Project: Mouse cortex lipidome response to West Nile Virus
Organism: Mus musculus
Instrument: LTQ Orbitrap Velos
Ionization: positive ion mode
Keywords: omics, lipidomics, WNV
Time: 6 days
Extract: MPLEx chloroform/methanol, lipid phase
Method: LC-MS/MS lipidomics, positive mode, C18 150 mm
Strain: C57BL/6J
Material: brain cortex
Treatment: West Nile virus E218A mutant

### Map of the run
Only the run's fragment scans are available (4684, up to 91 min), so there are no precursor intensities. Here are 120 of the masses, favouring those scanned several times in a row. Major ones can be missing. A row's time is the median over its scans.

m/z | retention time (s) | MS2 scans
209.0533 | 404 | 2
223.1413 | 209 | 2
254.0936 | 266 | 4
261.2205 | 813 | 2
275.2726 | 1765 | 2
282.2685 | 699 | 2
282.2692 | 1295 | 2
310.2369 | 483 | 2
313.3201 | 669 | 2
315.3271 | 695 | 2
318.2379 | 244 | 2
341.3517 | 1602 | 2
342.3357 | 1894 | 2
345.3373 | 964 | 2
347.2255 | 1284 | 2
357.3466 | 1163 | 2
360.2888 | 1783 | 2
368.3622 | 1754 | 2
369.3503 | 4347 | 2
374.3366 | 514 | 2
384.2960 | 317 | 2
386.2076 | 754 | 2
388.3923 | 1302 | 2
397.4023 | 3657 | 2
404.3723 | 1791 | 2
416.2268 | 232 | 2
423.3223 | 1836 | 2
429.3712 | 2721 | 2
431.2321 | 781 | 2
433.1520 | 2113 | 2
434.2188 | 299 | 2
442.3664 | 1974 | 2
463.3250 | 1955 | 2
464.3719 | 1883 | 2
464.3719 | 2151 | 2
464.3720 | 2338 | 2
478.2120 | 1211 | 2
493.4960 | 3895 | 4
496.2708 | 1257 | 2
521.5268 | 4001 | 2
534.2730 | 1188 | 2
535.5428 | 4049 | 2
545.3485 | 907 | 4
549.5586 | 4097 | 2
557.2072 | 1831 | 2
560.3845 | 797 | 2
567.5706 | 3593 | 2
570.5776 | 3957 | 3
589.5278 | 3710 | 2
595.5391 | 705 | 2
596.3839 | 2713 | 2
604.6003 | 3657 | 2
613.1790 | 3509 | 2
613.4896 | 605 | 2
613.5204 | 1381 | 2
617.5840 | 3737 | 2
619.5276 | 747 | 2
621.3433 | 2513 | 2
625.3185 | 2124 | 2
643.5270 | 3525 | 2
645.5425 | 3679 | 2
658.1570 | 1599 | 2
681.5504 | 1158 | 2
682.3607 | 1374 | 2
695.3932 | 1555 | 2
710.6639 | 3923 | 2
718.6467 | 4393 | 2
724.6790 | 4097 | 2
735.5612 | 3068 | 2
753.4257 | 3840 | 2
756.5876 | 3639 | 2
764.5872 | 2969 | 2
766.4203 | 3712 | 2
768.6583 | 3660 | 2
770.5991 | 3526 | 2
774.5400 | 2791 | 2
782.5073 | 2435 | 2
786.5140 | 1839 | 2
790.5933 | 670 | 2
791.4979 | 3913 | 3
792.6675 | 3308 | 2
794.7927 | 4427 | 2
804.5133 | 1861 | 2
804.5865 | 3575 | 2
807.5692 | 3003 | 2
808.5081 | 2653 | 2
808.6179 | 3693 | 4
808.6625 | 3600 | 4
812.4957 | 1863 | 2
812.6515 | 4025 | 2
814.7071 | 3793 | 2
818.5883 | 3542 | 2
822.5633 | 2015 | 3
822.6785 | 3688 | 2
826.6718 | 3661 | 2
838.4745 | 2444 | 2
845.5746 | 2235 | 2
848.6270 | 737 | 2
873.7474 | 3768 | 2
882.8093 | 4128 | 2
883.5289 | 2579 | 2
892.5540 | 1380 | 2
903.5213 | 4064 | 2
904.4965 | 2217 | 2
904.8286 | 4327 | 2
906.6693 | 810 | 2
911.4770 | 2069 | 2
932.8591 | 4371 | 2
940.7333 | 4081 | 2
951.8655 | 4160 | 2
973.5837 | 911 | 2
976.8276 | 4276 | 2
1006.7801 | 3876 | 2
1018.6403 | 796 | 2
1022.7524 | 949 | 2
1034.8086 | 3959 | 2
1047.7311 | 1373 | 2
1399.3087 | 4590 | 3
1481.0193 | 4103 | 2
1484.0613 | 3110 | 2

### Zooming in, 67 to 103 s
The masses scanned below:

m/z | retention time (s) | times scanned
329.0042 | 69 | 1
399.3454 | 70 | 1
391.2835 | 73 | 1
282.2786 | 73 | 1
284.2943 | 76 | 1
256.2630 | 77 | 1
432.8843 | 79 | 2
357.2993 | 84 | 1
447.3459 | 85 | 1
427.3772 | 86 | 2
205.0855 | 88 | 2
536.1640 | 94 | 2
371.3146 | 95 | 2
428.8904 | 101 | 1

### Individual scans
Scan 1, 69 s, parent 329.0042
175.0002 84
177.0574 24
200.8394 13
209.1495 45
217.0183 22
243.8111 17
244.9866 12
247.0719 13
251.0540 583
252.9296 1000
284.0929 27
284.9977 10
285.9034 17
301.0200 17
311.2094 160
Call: Likely inorganic or metal-containing ion. A better scan would help confirm this. (p = 0.78)

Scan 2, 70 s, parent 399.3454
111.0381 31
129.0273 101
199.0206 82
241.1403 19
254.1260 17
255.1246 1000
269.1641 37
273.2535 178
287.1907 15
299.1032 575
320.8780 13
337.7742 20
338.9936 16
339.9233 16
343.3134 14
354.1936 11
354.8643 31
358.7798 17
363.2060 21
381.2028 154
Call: Ion formula C24H47O4+; adduct and structure open. A better scan would help confirm this. Some main peaks are unassigned, so the spectrum may be mixed.

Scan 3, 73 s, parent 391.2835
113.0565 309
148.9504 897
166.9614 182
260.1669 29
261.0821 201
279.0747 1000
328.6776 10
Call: Ion formula probably C24H39O4+. A better scan would help confirm this. Some main peaks are unassigned, so the spectrum may be mixed.

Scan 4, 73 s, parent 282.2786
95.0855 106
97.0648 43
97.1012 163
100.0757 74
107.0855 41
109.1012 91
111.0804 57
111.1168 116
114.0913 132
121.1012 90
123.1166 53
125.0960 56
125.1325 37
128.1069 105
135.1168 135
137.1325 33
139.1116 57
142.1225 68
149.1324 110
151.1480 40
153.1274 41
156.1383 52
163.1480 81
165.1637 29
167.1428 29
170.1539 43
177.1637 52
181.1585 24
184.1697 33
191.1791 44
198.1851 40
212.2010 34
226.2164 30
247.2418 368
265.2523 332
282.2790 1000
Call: Tentatively the lipid FA 18:1 amide (C18H35NO, [M+H]+). (p = 0.50).
Annotated peaks: 95.0855 = C7H11+; 97.0648 = C6H9O+; 97.1012 = C7H13+; 100.0757 = C5H10NO+; 107.0855 = C8H11+; 109.1012 = C8H13+; 111.0804 = C7H11O+; 111.1168 = C8H15+; 114.0913 = C6H12NO+; 121.1012 = C9H13+; 123.1166 = C9H15+; 125.0960 = C8H13O+; 125.1325 = C9H17+; 128.1069 = C7H14NO+; 135.1168 = C10H15+; 137.1325 = C10H17+; 139.1116 = C9H15O+; 142.1225 = C8H16NO+; 149.1324 = C11H17+; 151.1480 = C11H19+; 153.1274 = C10H17O+; 156.1383 = C9H18NO+; 165.1637 = C12H21+; 167.1428 = C11H19O+; 170.1539 = C10H20NO+; 181.1585 = C12H21O+; 184.1697 = C11H22NO+ (loss of C7H14); 198.1851 = C12H24NO+ (loss of C6H12); 212.2010 = C13H26NO+ (loss of C5H10); 226.2164 = C14H28NO+ (loss of C4H8); 247.2418 = C18H31+ (loss of H2O + NH3); 265.2523 = C18H33O+ (loss of NH3); 282.2790 = precursor

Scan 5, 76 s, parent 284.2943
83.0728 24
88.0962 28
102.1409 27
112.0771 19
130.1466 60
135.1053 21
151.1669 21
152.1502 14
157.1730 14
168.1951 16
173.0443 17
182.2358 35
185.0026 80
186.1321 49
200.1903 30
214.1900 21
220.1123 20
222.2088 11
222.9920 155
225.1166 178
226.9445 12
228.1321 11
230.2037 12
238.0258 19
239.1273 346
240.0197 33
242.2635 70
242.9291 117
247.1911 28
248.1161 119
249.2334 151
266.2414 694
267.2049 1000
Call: Ion formula probably C18H38NO+. Some main peaks are unassigned, so the spectrum may be mixed.

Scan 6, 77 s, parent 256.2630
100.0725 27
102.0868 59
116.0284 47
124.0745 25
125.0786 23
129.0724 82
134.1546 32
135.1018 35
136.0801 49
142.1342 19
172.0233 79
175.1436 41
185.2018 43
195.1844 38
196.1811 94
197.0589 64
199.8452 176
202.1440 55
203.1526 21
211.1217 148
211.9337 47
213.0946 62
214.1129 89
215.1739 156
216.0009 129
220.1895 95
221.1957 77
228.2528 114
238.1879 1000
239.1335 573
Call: Ion formula probably C16H34NO+. A better scan would help confirm this. Some main peaks are unassigned, so the spectrum may be mixed.

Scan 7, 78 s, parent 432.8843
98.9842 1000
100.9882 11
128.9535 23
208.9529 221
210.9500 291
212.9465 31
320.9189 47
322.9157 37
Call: Likely inorganic or metal-containing ion. (p = 0.80)

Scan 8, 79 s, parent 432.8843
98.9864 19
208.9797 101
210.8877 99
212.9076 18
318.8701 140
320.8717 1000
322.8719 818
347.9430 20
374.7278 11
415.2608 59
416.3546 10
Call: Likely inorganic or metal-containing ion. A better scan would help confirm this. (p = 0.78)

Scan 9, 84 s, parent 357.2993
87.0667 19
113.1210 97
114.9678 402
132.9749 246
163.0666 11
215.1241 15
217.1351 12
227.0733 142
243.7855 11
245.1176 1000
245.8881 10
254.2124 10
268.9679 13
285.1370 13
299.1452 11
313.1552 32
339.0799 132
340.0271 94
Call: Ion formula C21H41O4+; adduct and structure open. A better scan would help confirm this. Some main peaks are unassigned, so the spectrum may be mixed.

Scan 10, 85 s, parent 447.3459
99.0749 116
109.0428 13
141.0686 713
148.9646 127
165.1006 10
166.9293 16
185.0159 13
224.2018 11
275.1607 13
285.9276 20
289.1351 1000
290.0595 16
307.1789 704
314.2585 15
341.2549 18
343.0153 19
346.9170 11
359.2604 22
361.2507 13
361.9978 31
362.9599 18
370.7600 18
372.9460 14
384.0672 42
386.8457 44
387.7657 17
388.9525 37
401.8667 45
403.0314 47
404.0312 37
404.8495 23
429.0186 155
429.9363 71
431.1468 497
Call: Ion formula probably C28H47O4+. A better scan would help confirm this. Some main peaks are unassigned, so the spectrum may be mixed.

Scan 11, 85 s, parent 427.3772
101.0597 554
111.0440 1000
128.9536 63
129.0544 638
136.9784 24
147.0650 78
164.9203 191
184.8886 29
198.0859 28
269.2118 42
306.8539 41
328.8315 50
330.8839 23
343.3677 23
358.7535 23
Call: Likely formula C26H50O4 ([M+H]+, ion C26H51O4+). (p = 0.98). Likely class: Fatty Acyls.
Annotated peaks: 101.0597 = C5H9O2+; 111.0440 = C6H7O2+; 129.0544 = C6H9O3+; 147.0650 = C6H11O4+; 269.2118 = C16H29O3+
Candidates for C26H50O4 [M+H]+, with the chance of each: bis(8-methylnonyl) hexanedioate, CC(C)CCCCCCCOC(=O)CCCCC(=O)OCCCCCCCC(C)C, p=21%; didecyl hexanedioate, CCCCCCCCCCOC(=O)CCCCC(=O)OCCCCCCCCCC, p=8%; bis(5-methyl-2-propan-2-ylhexyl) hexanedioate, CC(C)CCC(COC(=O)CCCCC(=O)OCC(CCC(C)C)C(C)C)C(C)C, p=3%; none of these, p=68%

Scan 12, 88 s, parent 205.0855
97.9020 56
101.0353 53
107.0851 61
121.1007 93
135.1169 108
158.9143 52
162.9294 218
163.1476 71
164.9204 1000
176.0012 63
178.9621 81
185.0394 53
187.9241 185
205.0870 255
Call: Likely inorganic or metal-containing ion. (p = 0.80)

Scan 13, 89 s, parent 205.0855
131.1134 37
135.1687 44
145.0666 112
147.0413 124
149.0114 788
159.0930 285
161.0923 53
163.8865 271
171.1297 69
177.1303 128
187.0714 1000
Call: Likely inorganic or metal-containing ion. A better scan would help confirm this. (p = 0.78)

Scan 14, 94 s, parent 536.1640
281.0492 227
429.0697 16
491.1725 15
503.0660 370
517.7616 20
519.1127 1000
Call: Likely siloxane background ion. A better scan would help confirm this. (p = 0.93)

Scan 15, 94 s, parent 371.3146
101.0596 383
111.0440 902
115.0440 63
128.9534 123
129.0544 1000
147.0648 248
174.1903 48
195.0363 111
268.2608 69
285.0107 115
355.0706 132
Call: Likely formula C22H42O4 ([M+H]+, ion C22H43O4+). (p = 0.99). Likely class: Fatty Acyls.
Annotated peaks: 101.0596 = C5H9O2+; 111.0440 = C6H7O2+; 129.0544 = C6H9O3+; 147.0648 = C6H11O4+

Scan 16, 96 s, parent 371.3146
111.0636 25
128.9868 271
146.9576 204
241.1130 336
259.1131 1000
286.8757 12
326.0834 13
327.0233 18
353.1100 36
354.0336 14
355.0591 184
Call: Ion formula C22H43O4+; adduct and structure open. A better scan would help confirm this. Some main peaks are unassigned, so the spectrum may be mixed.

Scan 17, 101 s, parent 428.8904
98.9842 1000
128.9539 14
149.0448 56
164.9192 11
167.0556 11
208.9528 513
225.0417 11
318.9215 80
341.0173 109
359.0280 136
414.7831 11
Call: [M+H]+ of C9H15Cl6O4P; probably Tris(1,3-dichloro-2-propyl) phosphate, O=P(OC(CCl)CCl)(OC(CCl)CCl)OC(CCl)CCl or a near isomer. (p = 0.77). Likely class: Organic phosphoric acids and derivatives.
Annotated peaks: 208.9528 = C3H8Cl2O4P+
Candidates for C9H15Cl6O4P [M+H]+, with the chance of each: Tris(1,3-dichloro-2-propyl) phosphate, O=P(OC(CCl)CCl)(OC(CCl)CCl)OC(CCl)CCl, p=40%; none of these, p=60%

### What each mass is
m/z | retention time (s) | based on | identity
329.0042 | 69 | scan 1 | probably an inorganic or metal-containing ion
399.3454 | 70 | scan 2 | probably C24H47O4+ (the spectrum may be mixed)
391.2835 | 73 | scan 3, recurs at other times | tentatively C24H39O4+ (the spectrum may be mixed) (perhaps background, or a peak's tail)
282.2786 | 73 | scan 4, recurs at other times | tentatively FA 18:1 amide, C18H35NO [M+H]+, usually a lab contaminant (perhaps background, or a peak's tail)
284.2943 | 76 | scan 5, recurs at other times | tentatively C18H38NO+ (the spectrum may be mixed) (perhaps background, or a peak's tail)
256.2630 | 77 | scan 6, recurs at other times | tentatively C16H34NO+ (the spectrum may be mixed) (perhaps background, or a peak's tail)
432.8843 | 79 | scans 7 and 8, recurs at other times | probably an inorganic or metal-containing ion (perhaps background, or a peak's tail)
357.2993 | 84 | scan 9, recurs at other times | probably C21H41O4+ (the spectrum may be mixed) (perhaps background, or a peak's tail)
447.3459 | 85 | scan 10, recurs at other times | tentatively C28H47O4+ (the spectrum may be mixed) (perhaps background, or a peak's tail)
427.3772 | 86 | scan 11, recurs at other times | probably C26H50O4 [M+H]+ (perhaps background, or a peak's tail)
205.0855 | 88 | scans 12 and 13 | probably an inorganic or metal-containing ion
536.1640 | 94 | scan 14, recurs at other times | probably a siloxane background ion (perhaps background, or a peak's tail)
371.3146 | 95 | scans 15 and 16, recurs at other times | probably C22H42O4 [M+H]+ (perhaps background, or a peak's tail)
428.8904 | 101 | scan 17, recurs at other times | likely Tris(1,3-dichloro-2-propyl) phosphate or an isomer, C9H15Cl6O4P [M+H]+, usually a lab contaminant (perhaps background, or a peak's tail)